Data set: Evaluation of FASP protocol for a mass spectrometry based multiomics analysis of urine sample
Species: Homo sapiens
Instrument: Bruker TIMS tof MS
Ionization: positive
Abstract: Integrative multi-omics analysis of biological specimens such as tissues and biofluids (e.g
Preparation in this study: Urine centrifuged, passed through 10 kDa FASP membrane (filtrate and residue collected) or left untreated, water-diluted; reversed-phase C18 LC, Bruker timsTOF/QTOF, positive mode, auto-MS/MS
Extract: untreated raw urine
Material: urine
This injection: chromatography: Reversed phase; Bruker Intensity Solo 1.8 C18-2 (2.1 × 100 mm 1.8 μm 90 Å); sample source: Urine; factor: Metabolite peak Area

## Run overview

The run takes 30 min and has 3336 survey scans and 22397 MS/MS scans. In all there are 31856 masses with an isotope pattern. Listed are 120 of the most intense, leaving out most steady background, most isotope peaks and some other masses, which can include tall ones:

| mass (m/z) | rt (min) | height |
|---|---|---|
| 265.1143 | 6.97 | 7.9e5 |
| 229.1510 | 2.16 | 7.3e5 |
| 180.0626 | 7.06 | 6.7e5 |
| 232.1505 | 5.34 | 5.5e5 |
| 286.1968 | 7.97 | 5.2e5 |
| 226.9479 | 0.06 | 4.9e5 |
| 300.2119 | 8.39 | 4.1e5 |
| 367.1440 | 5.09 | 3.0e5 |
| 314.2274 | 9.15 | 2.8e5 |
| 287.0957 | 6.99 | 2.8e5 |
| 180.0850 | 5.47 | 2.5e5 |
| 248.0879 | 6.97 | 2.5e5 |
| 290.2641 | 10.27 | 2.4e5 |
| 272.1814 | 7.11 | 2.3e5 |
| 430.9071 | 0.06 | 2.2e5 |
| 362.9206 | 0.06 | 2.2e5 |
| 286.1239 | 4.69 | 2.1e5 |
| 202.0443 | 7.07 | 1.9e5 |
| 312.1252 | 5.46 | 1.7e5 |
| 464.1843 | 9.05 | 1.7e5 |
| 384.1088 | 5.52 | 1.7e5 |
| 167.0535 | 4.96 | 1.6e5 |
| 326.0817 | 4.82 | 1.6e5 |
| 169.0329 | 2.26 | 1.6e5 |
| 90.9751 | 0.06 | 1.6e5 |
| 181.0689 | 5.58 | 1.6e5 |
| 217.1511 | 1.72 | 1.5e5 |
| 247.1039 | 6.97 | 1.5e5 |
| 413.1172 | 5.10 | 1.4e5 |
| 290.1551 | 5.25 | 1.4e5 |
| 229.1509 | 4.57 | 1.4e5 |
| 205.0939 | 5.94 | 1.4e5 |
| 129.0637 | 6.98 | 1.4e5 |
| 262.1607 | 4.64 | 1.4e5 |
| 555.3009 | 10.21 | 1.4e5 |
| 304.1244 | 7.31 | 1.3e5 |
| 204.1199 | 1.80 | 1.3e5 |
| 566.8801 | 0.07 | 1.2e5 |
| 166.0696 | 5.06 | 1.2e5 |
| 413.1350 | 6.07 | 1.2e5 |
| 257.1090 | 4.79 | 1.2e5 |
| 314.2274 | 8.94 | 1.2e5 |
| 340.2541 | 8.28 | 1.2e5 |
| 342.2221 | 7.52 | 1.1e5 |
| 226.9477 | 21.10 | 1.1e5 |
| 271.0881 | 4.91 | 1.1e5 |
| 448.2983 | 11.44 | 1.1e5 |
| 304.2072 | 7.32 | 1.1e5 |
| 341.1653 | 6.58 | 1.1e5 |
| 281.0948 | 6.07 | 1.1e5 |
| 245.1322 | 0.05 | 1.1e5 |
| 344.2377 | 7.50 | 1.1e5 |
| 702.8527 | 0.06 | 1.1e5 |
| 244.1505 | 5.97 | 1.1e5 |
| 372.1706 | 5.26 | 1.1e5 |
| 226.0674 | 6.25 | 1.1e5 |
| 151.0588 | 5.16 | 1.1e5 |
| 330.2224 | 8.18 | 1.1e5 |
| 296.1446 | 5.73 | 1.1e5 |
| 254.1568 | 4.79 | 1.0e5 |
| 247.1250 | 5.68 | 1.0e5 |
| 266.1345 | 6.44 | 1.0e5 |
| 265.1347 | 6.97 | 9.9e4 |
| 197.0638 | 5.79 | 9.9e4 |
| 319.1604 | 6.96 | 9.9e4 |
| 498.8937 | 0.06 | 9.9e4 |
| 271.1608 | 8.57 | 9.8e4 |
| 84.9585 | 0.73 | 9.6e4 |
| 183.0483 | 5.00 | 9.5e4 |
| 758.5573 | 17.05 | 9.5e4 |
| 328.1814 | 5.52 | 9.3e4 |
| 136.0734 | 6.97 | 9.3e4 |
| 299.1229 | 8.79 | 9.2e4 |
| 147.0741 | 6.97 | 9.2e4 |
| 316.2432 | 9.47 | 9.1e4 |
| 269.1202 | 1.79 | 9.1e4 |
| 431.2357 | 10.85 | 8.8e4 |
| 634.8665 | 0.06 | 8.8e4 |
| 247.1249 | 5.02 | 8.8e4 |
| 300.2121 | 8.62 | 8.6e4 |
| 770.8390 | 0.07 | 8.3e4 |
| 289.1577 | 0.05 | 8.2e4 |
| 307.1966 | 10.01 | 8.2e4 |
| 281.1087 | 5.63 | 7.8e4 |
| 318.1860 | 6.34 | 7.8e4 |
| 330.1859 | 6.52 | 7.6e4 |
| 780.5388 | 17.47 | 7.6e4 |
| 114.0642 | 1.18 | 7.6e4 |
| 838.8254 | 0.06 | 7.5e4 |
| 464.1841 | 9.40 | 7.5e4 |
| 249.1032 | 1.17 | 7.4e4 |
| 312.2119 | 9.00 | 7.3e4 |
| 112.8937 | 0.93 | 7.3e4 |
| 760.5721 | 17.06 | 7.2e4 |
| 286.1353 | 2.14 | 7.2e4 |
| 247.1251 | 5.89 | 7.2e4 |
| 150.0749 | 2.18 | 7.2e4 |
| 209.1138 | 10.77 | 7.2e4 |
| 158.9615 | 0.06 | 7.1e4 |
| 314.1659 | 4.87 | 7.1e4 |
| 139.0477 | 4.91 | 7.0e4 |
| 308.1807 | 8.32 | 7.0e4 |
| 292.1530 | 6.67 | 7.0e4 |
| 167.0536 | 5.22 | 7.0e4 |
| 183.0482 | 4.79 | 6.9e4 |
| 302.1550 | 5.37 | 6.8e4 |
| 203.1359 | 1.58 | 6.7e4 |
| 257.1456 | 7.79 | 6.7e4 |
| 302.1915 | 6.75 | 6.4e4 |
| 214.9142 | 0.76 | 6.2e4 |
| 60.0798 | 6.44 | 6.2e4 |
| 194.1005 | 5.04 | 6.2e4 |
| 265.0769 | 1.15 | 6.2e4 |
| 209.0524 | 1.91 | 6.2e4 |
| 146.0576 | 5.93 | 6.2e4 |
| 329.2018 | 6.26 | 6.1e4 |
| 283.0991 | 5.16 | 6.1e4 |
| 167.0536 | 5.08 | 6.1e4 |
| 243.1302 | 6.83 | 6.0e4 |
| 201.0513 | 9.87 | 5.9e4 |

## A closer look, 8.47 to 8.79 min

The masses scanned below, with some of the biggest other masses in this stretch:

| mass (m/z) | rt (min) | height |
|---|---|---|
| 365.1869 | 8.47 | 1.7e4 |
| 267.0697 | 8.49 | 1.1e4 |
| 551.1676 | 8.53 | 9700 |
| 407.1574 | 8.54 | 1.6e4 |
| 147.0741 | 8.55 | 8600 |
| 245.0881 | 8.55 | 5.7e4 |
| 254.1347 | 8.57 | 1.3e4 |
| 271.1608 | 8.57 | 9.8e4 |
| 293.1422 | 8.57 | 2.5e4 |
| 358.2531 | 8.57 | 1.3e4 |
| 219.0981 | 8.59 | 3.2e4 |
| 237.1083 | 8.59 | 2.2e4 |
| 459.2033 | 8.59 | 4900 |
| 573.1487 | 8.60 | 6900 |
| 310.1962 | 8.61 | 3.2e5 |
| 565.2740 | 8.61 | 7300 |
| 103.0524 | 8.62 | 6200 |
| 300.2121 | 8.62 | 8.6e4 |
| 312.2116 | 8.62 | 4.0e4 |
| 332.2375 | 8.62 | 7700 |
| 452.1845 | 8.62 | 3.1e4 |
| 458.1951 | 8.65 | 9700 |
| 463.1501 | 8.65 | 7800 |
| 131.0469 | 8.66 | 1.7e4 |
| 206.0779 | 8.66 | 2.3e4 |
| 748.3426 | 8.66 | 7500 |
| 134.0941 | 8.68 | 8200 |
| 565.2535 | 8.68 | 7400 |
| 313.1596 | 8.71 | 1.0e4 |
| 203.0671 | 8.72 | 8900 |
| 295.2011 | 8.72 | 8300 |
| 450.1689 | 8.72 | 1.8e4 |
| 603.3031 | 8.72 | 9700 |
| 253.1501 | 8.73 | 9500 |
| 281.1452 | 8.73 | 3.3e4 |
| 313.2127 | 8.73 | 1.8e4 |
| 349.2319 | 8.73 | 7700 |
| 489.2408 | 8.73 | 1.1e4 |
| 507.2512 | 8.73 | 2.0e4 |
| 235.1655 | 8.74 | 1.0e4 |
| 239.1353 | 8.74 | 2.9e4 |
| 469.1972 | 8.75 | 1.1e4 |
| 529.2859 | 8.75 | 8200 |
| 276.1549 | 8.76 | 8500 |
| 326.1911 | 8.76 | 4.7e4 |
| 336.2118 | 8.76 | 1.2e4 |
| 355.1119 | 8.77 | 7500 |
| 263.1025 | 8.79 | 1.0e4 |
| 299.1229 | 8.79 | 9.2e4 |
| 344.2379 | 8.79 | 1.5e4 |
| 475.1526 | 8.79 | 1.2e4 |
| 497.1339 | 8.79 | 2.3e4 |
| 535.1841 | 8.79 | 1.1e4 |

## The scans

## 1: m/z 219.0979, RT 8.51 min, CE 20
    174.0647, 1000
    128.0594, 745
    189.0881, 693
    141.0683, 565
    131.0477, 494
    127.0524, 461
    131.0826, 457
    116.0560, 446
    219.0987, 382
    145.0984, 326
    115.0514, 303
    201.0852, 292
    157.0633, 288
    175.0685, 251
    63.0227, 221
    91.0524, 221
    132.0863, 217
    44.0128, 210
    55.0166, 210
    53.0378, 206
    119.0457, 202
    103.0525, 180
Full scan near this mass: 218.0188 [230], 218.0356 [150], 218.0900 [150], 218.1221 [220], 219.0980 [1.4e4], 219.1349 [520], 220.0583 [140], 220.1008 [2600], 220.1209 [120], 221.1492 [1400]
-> Losses from the precursor: CH2O to 189.0881, C2H2O3 to 145.0984. By mass alone: 55.0166 C3H3O+.

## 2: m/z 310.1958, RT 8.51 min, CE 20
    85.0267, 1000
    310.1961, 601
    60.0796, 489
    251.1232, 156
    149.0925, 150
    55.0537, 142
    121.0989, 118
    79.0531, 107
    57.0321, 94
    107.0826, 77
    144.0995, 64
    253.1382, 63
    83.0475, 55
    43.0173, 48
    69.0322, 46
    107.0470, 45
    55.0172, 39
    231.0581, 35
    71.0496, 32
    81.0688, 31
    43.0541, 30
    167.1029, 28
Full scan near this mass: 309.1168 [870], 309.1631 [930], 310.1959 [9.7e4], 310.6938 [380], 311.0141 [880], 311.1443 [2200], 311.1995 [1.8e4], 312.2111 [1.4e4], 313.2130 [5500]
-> Tentatively the lipid CAR 10:3 (C17H27NO4, [M+H]+).
Assigned peaks:
- 43.0173 C2H3O+
- 55.0537 C4H7+
- 57.0321 C3H5O+
- 60.0796 C3H10N+
- 69.0322 C4H5O+
- 79.0531 C6H7+
- 83.0475 C5H7O+
- 85.0267 C4H5O2+
- 107.0470 C7H7O+
- 121.0989 C9H13+
- 144.0995 C7H14NO2+
- 310.1961 precursor

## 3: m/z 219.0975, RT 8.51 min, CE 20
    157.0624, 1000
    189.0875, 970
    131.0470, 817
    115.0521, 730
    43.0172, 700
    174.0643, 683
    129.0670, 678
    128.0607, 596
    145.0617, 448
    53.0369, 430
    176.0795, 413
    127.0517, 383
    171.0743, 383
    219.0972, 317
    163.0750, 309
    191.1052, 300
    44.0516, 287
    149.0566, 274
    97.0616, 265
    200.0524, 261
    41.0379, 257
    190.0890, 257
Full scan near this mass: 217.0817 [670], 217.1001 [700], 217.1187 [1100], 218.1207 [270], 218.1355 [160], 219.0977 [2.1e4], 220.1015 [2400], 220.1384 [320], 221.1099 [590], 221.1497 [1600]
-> Tentative composition C11H16NaO3+.
Assigned peaks:
- 41.0379 C3H5+
- 43.0172 C2H3O+
- 97.0616 C4H10NaO+
- 145.0617 C8H10NaO+ (loss of C3H6O2)
- 149.0566 C7H10NaO2+ (loss of C4H6O)
- 163.0750 C10H11O2+
- 189.0875 C10H14NaO2+ (loss of CH2O)
- 191.1052 C10H16NaO2+ (loss of CO)
- 219.0972 precursor

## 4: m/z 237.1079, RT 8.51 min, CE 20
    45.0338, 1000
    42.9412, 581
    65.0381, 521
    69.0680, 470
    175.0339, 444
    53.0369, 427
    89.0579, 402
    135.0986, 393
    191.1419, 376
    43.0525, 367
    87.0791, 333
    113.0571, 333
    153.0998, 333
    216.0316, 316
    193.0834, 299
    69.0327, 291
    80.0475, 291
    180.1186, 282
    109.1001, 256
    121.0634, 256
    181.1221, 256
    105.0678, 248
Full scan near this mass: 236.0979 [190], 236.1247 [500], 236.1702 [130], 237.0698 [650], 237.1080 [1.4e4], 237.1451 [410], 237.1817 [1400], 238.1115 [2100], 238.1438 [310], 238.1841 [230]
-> Losses from the precursor: C5H8O4 to 105.0678. By mass alone: 89.0579 C4H9O2+, 69.0680 C5H9+, 45.0338 C2H5O+, 43.0525 C3H7+.

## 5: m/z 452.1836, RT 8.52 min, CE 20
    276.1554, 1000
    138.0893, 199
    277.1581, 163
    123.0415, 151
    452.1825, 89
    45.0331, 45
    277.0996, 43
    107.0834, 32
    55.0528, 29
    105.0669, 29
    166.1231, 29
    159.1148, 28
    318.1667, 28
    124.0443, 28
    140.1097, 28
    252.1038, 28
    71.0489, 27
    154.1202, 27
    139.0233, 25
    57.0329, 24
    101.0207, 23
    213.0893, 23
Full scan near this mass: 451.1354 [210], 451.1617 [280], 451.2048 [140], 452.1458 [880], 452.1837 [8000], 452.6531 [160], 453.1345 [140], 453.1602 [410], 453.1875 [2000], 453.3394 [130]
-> C22H30NO9+; most likely C22H29NO9 as [M+H]+. No structure assigned. Class: Organooxygen compounds.
Ranked candidates for C22H29NO9 [M+H]+:
- O=C(O)C1OC(Oc2cc(CCC=CC(=O)N3CCCCC3)ccc2O)C(O)C(O)C1O (in silico), p=8%
- O=C(O)C1OC(Oc2ccc(CCC=CC(=O)N3CCCCC3)cc2O)C(O)C(O)C1O (in silico), p=3%
- other, p=89%
Assigned peaks:
- 45.0331 C2H5O+
- 138.0893 C8H12NO+

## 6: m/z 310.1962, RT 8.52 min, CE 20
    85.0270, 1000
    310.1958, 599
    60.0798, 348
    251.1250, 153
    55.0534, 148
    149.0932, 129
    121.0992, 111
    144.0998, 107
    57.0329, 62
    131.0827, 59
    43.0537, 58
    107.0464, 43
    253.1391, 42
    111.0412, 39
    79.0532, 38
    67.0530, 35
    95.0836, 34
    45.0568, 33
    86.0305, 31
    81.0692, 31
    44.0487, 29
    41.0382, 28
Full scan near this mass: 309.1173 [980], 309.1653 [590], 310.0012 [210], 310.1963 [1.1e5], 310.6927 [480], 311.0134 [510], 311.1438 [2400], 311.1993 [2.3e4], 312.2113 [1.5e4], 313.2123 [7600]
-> Tentatively the lipid CAR 10:3 (C17H27NO4, [M+H]+).
Assigned peaks:
- 43.0537 C3H7+
- 55.0534 C4H7+
- 57.0329 C3H5O+
- 60.0798 C3H10N+
- 85.0270 C4H5O2+
- 121.0992 C9H13+
- 144.0998 C7H14NO2+
- 251.1250 C14H19O4+ (loss of C3H9N)

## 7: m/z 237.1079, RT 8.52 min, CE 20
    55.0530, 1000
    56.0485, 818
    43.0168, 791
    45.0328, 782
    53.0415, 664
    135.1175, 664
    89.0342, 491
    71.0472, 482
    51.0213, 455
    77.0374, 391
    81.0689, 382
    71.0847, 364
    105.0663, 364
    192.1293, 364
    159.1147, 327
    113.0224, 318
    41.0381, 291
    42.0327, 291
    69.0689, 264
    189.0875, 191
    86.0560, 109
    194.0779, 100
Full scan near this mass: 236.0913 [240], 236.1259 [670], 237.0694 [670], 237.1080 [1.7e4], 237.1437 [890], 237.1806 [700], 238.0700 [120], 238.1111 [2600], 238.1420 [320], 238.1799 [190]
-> Tentative composition C13H17O4+. This scan alone may not settle the call.
Ranked candidates for C13H16O4 [M+H]+:
- O=C1CCCC(=O)C1CC1C(=O)CCCC1=O, p=23%
- OC1CCOC2COC(c3ccccc3)OC12, p=10%
- 4-[(1R)-1-hydroxyprop-2-enyl]-2-phenyl-1,3-dioxan-5-ol, C=CC(O)C1OC(c2ccccc2)OCC1O, p=5%
- other, p=62%
Assigned peaks:
- 41.0381 C3H5+
- 43.0168 C2H3O+
- 45.0328 C2H5O+
- 51.0213 C4H3+
- 55.0530 C4H7+
- 69.0689 C5H9+
- 71.0472 C4H7O+
- 71.0847 C5H11+
- 77.0374 C6H5+
- 81.0689 C6H9+
- 113.0224 C5H5O3+
- 135.1175 C10H15+
- 159.1147 C12H15+ (loss of CH2O4)

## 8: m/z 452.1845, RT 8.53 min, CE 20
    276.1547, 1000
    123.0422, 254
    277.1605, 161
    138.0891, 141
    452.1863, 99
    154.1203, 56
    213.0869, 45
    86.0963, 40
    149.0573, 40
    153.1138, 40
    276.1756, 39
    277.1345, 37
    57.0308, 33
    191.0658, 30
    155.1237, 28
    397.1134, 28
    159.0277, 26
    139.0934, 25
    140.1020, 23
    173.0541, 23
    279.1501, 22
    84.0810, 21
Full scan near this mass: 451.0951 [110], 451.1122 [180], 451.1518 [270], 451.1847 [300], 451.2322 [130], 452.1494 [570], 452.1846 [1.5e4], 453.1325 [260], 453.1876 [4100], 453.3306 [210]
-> C22H30NO9+; most likely C22H29NO9 as [M+H]+. No structure assigned. Class: Organooxygen compounds.
Ranked candidates for C22H29NO9 [M+H]+:
- O=C(O)C1OC(Oc2cc(CCC=CC(=O)N3CCCCC3)ccc2O)C(O)C(O)C1O (in silico), p=8%
- O=C(O)C1OC(Oc2ccc(CCC=CC(=O)N3CCCCC3)cc2O)C(O)C(O)C1O (in silico), p=3%
- other, p=89%
Assigned peaks:
- 86.0963 C5H12N+
- 123.0422 C7H7O2+
- 138.0891 C8H12NO+
- 149.0573 C9H9O2+
- 154.1203 C9H16NO+
- 452.1863 precursor

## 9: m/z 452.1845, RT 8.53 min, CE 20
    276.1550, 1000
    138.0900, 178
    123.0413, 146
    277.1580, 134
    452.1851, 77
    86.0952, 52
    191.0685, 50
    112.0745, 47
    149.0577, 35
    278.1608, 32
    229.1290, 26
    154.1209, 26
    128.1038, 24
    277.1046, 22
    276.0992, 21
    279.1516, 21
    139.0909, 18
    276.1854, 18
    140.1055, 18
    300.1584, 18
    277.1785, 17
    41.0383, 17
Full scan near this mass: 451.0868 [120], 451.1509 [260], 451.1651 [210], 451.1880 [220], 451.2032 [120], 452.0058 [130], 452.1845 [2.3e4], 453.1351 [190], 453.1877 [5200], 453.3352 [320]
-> C22H30NO9+; most likely C22H29NO9 as [M+H]+. No structure assigned. Class: Organooxygen compounds.
Ranked candidates for C22H29NO9 [M+H]+:
- O=C(O)C1OC(Oc2cc(CCC=CC(=O)N3CCCCC3)ccc2O)C(O)C(O)C1O (in silico), p=8%
- O=C(O)C1OC(Oc2ccc(CCC=CC(=O)N3CCCCC3)cc2O)C(O)C(O)C1O (in silico), p=3%
- other, p=89%
Assigned peaks:
- 86.0952 C5H12N+
- 112.0745 C6H10NO+
- 138.0900 C8H12NO+
- 191.0685 C11H11O3+
- 452.1851 precursor

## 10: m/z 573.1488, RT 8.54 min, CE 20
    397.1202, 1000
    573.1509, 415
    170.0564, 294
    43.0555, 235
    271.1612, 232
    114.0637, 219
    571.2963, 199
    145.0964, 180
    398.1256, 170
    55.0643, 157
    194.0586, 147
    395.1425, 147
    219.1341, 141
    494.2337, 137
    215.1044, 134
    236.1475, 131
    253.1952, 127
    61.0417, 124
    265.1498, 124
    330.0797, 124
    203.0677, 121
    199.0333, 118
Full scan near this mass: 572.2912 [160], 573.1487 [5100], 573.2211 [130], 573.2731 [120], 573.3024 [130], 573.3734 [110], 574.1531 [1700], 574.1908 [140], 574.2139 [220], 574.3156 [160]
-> Losses from the precursor: C6H8O6 to 397.1202. By mass alone: 114.0637 C4H8N3O+, 43.0555 C3H7+.

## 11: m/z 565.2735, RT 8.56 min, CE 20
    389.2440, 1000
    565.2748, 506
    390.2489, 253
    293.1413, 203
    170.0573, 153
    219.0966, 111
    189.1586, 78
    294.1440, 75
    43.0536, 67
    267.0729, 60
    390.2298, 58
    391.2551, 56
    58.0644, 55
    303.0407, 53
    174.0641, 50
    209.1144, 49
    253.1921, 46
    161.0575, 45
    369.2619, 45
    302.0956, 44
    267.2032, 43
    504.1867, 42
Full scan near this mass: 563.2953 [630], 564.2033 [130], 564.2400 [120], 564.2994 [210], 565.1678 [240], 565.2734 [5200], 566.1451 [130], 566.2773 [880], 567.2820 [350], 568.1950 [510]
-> Losses from the precursor: C6H8O6 to 389.2440. By mass alone: 58.0644 C3H8N+, 43.0536 C3H7+.

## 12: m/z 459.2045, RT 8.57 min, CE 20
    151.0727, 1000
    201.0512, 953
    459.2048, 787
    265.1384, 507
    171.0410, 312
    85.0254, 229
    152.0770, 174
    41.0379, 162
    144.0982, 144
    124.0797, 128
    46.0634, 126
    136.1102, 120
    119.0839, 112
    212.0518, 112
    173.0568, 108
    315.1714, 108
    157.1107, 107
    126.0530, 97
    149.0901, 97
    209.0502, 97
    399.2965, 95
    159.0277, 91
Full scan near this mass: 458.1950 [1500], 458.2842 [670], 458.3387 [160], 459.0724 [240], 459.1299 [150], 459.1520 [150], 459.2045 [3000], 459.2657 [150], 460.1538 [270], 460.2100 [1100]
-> Tentative composition C21H32NO10+. What was isolated is the M+1 isotope of that ion.

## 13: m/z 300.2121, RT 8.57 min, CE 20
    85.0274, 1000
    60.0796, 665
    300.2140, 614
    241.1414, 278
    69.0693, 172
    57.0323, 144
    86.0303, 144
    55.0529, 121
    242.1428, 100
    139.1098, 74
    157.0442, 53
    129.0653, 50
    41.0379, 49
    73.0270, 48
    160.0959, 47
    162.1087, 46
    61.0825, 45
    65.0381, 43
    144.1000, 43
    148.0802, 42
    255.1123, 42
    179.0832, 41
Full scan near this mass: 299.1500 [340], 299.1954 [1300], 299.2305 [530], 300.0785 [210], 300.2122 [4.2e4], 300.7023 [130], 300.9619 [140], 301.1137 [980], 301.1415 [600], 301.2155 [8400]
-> Ion formula C16H30NO4+; adduct and structure open. Class: Fatty Acyls.
Assigned peaks:
- 41.0379 C3H5+
- 55.0529 C4H7+
- 57.0323 C3H5O+
- 60.0796 C3H10N+
- 65.0381 C5H5+
- 69.0693 C5H9+
- 73.0270 C3H5O2+
- 85.0274 C4H5O2+
- 139.1098 C9H15O+
- 144.1000 C7H14NO2+
- 160.0959 C7H14NO3+
- 241.1414 C13H21O4+ (loss of C3H9N)
- 300.2140 precursor

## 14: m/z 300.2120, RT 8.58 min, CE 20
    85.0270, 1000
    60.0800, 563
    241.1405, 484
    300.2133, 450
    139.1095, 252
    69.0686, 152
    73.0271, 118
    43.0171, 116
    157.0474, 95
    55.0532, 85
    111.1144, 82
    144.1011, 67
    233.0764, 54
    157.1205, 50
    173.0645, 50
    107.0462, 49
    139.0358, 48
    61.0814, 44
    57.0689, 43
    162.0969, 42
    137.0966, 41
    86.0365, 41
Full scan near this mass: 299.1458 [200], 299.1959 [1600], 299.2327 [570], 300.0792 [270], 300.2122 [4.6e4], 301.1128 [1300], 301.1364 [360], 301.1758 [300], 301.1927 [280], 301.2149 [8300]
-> Ion formula C16H30NO4+; adduct and structure open. Class: Fatty Acyls.
Assigned peaks:
- 43.0171 C2H3O+
- 55.0532 C4H7+
- 57.0689 C4H9+
- 60.0800 C3H10N+
- 69.0686 C5H9+
- 73.0271 C3H5O2+
- 85.0270 C4H5O2+
- 111.1144 C8H15+
- 137.0966 C9H13O+
- 139.1095 C9H15O+
- 144.1011 C7H14NO2+
- 157.0474 C7H9O4+
- 157.1205 C9H17O2+
- 241.1405 C13H21O4+ (loss of C3H9N)
- 300.2133 precursor

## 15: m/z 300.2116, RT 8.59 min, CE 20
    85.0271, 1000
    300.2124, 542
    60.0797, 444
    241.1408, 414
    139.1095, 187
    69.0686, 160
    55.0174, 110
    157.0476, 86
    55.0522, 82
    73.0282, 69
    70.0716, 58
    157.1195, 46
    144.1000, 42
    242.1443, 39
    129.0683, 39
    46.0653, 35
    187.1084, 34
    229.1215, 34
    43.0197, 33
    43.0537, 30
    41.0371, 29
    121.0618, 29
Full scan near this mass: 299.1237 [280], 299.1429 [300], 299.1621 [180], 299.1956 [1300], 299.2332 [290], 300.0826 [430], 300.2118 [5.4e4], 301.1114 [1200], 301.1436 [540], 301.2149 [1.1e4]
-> Ion formula C16H30NO4+; adduct and structure open. Class: Fatty Acyls.
Assigned peaks:
- 55.0174 C3H3O+
- 55.0522 C4H7+
- 60.0797 C3H10N+
- 69.0686 C5H9+
- 73.0282 C3H5O2+
- 85.0271 C4H5O2+
- 139.1095 C9H15O+
- 144.1000 C7H14NO2+
- 157.0476 C7H9O4+
- 241.1408 C13H21O4+ (loss of C3H9N)
- 300.2124 precursor

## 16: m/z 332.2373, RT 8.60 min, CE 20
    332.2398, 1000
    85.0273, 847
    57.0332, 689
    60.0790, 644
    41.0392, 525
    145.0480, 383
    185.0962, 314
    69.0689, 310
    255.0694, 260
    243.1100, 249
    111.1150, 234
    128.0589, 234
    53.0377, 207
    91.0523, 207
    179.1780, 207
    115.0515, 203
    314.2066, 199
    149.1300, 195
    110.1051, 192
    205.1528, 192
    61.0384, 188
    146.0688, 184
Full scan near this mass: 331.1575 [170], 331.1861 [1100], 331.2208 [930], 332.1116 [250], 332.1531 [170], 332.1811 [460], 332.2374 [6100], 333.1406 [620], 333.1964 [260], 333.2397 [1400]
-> Tentative composition C17H34NO5+. This scan alone may not settle the call.
Assigned peaks:
- 41.0392 C3H5+
- 53.0377 C4H5+
- 57.0332 C3H5O+
- 60.0790 C3H10N+
- 69.0689 C5H9+
- 85.0273 C4H5O2+
- 91.0523 C7H7+
- 111.1150 C8H15+
- 145.0480 C6H9O4+
- 149.1300 C11H17+
- 179.1780 C13H23+
- 332.2398 precursor

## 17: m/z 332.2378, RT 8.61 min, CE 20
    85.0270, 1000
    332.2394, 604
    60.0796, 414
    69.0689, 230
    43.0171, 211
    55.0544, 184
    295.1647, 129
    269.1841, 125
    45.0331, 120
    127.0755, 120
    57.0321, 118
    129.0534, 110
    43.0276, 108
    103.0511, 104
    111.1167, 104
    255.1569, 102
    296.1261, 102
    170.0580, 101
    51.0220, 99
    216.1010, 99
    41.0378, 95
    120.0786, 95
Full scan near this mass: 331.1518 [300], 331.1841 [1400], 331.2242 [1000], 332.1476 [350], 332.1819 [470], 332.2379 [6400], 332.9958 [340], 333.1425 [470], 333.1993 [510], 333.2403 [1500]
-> Tentative composition C17H34NO5+. This scan alone may not settle the call.
Assigned peaks:
- 41.0378 C3H5+
- 43.0171 C2H3O+
- 45.0331 C2H5O+
- 51.0220 C4H3+
- 55.0544 C4H7+
- 57.0321 C3H5O+
- 60.0796 C3H10N+
- 69.0689 C5H9+
- 85.0270 C4H5O2+
- 111.1167 C8H15+
- 120.0786 C8H10N+
- 127.0755 C7H11O2+
- 129.0534 C6H9O3+
- 255.1569 C14H23O4+
- 332.2394 precursor

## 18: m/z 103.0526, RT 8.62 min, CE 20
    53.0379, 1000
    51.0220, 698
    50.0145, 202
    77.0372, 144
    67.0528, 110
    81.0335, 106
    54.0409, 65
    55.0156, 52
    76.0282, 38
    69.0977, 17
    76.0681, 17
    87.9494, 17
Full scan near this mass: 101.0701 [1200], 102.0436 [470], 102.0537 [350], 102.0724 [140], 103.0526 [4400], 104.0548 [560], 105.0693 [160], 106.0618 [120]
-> Tentative composition C8H7+.
Assigned peaks:
- 51.0220 C4H3+ (loss of C4H4)
- 53.0379 C4H5+ (loss of C4H2)
- 77.0372 C6H5+ (loss of C2H2)

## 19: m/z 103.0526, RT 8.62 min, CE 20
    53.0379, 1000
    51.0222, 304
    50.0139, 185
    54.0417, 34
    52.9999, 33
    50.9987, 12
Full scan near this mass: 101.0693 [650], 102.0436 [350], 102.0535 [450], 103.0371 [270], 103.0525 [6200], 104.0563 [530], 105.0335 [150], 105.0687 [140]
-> Tentative composition C8H7+.
Assigned peaks:
- 51.0222 C4H3+ (loss of C4H4)
- 53.0379 C4H5+ (loss of C4H2)

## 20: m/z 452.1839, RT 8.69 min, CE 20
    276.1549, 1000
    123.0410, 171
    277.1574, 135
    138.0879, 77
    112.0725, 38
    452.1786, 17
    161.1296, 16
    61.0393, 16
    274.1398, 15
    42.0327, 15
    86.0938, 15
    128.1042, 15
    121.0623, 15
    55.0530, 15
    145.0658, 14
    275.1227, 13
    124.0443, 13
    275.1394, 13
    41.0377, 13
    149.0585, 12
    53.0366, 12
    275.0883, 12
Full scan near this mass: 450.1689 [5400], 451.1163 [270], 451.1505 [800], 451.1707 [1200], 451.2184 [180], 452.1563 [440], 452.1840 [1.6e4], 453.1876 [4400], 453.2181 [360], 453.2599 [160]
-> Ion formula C22H30NO9+; adduct and structure open. Class: Organooxygen compounds.

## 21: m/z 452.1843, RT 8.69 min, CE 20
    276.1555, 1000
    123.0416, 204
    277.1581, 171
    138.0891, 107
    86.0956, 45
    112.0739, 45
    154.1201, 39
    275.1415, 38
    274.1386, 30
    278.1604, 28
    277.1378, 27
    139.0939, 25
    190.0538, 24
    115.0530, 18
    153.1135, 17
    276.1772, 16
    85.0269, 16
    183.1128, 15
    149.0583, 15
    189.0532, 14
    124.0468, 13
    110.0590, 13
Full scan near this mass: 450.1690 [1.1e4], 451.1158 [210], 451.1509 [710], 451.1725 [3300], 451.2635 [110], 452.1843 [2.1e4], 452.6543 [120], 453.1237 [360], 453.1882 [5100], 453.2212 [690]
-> C22H30NO9+; most likely C22H29NO9 as [M+H]+. No structure assigned. Class: Organooxygen compounds.
Ranked candidates for C22H29NO9 [M+H]+:
- O=C(O)C1OC(Oc2cc(CCC=CC(=O)N3CCCCC3)ccc2O)C(O)C(O)C1O (in silico), p=8%
- O=C(O)C1OC(Oc2ccc(CCC=CC(=O)N3CCCCC3)cc2O)C(O)C(O)C1O (in silico), p=3%
- other, p=89%
Assigned peaks:
- 86.0956 C5H12N+
- 112.0739 C6H10NO+
- 123.0416 C7H7O2+
- 138.0891 C8H12NO+

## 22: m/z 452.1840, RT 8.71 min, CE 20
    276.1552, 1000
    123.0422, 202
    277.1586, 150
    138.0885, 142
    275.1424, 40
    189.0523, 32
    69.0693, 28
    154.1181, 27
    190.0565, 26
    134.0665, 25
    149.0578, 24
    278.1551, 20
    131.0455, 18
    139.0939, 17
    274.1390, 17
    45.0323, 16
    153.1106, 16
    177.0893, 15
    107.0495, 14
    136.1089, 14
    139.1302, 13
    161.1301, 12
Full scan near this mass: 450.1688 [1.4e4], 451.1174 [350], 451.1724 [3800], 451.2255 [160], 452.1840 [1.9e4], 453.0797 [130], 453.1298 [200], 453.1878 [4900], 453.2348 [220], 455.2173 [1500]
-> Ion formula C22H30NO9+; adduct and structure open. Class: Organooxygen compounds.
Assigned peaks:
- 123.0422 C7H7O2+
- 275.1424 C20H19O+

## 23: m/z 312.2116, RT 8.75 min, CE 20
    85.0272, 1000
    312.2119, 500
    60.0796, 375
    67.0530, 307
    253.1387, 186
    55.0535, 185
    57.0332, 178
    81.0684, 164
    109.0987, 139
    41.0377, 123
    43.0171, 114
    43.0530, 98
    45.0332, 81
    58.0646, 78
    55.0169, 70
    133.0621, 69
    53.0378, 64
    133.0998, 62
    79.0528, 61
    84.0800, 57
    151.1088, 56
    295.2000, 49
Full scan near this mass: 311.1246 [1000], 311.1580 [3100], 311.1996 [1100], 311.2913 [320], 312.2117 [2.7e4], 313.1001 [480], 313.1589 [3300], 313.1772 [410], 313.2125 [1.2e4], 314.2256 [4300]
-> Ion formula C17H30NO4+; adduct and structure open. Class: Fatty Acyls.
Assigned peaks:
- 41.0377 C3H5+
- 43.0171 C2H3O+
- 43.0530 C3H7+
- 45.0332 C2H5O+
- 53.0378 C4H5+
- 55.0169 C3H3O+
- 55.0535 C4H7+
- 57.0332 C3H5O+
- 58.0646 C3H8N+
- 60.0796 C3H10N+
- 67.0530 C5H7+
- 79.0528 C6H7+
- 81.0684 C6H9+
- 84.0800 C5H10N+
- 85.0272 C4H5O2+
- 109.0987 C8H13+
- 133.0998 C10H13+
- 312.2119 precursor

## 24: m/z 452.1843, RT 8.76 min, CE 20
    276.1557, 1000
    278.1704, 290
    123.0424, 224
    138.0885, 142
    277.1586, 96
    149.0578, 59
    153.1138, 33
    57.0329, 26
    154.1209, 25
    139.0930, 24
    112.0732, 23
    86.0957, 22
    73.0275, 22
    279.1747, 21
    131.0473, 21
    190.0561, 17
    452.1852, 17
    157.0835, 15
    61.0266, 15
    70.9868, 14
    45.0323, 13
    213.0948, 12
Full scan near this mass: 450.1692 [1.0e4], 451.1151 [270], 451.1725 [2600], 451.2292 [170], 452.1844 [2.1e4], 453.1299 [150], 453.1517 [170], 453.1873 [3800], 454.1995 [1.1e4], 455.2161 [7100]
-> Ion formula C22H30NO9+; adduct and structure open.
Assigned peaks:
- 123.0424 C7H7O2+
- 149.0578 C9H9O2+
- 452.1852 precursor

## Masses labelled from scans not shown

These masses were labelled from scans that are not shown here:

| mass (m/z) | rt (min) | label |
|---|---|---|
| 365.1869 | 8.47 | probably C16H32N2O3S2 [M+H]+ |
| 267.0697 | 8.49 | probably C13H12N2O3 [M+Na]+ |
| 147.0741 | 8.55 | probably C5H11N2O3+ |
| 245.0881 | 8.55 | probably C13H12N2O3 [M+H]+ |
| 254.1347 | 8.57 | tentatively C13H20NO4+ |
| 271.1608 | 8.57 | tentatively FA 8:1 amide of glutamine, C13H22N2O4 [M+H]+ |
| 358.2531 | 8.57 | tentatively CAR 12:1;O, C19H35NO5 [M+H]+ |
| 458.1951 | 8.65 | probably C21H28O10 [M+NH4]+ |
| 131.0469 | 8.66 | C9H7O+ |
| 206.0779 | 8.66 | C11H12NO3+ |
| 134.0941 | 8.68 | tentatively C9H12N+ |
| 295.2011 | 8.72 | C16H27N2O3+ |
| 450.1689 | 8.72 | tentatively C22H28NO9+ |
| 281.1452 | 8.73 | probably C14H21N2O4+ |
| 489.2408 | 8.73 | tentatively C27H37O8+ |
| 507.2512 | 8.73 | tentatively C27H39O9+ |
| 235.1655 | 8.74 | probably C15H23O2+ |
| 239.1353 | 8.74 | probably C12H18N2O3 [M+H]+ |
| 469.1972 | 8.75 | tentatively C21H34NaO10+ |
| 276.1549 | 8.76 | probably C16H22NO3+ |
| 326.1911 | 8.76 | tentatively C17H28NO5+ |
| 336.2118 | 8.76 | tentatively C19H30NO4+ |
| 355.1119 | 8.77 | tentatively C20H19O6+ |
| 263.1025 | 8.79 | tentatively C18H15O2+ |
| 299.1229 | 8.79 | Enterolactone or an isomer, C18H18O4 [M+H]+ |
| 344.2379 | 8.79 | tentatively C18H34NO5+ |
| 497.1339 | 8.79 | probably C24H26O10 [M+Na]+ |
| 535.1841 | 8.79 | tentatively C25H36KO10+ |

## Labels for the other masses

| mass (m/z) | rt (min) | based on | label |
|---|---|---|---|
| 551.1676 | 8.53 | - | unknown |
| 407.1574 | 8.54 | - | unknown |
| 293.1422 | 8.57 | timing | probably [M+Na]+ of the molecule that gives 271.1608 (tentatively FA 8:1 amide of glutamine) |
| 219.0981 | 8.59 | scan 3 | tentatively C11H16NaO3+ |
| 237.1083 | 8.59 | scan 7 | tentatively C13H17O4+ |
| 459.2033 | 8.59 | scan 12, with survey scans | probably an isotope peak of 458.1951 |
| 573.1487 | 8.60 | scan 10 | unknown |
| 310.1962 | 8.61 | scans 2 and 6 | tentatively CAR 10:3, C17H27NO4 [M+H]+ |
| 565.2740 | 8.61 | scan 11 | unknown |
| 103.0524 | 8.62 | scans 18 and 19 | tentatively C8H7+ |
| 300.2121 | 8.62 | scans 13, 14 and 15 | C16H30NO4+ |
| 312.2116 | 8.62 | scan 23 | C17H30NO4+ |
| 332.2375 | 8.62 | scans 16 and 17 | tentatively C17H34NO5+ |
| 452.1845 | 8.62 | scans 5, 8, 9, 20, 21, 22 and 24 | probably C22H29NO9 [M+H]+ |
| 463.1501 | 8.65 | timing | probably [M+Na]+ of the molecule that gives 458.1951 (C21H28O10) |
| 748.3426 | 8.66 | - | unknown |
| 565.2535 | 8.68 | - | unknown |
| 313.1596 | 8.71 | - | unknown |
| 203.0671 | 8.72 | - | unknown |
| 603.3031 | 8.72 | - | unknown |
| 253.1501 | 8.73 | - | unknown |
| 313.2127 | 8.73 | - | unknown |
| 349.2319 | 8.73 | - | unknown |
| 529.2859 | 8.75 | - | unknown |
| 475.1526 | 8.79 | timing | probably [M+H]+ of the molecule that gives 497.1339 (C24H26O10) |

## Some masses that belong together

- At 8.57 min, 2 masses probably come from one molecule, tentatively FA 8:1 amide of glutamine (C13H22N2O4): 271.1608 [M+H]+ and 293.1422 [M+Na]+.
- At 8.65 min, 2 masses probably come from one molecule, C21H28O10: 458.1951 [M+NH4]+ and 463.1501 [M+Na]+.
- At 8.79 min, 2 masses probably come from one molecule, C24H26O10: 497.1339 [M+Na]+ and 475.1526 [M+H]+.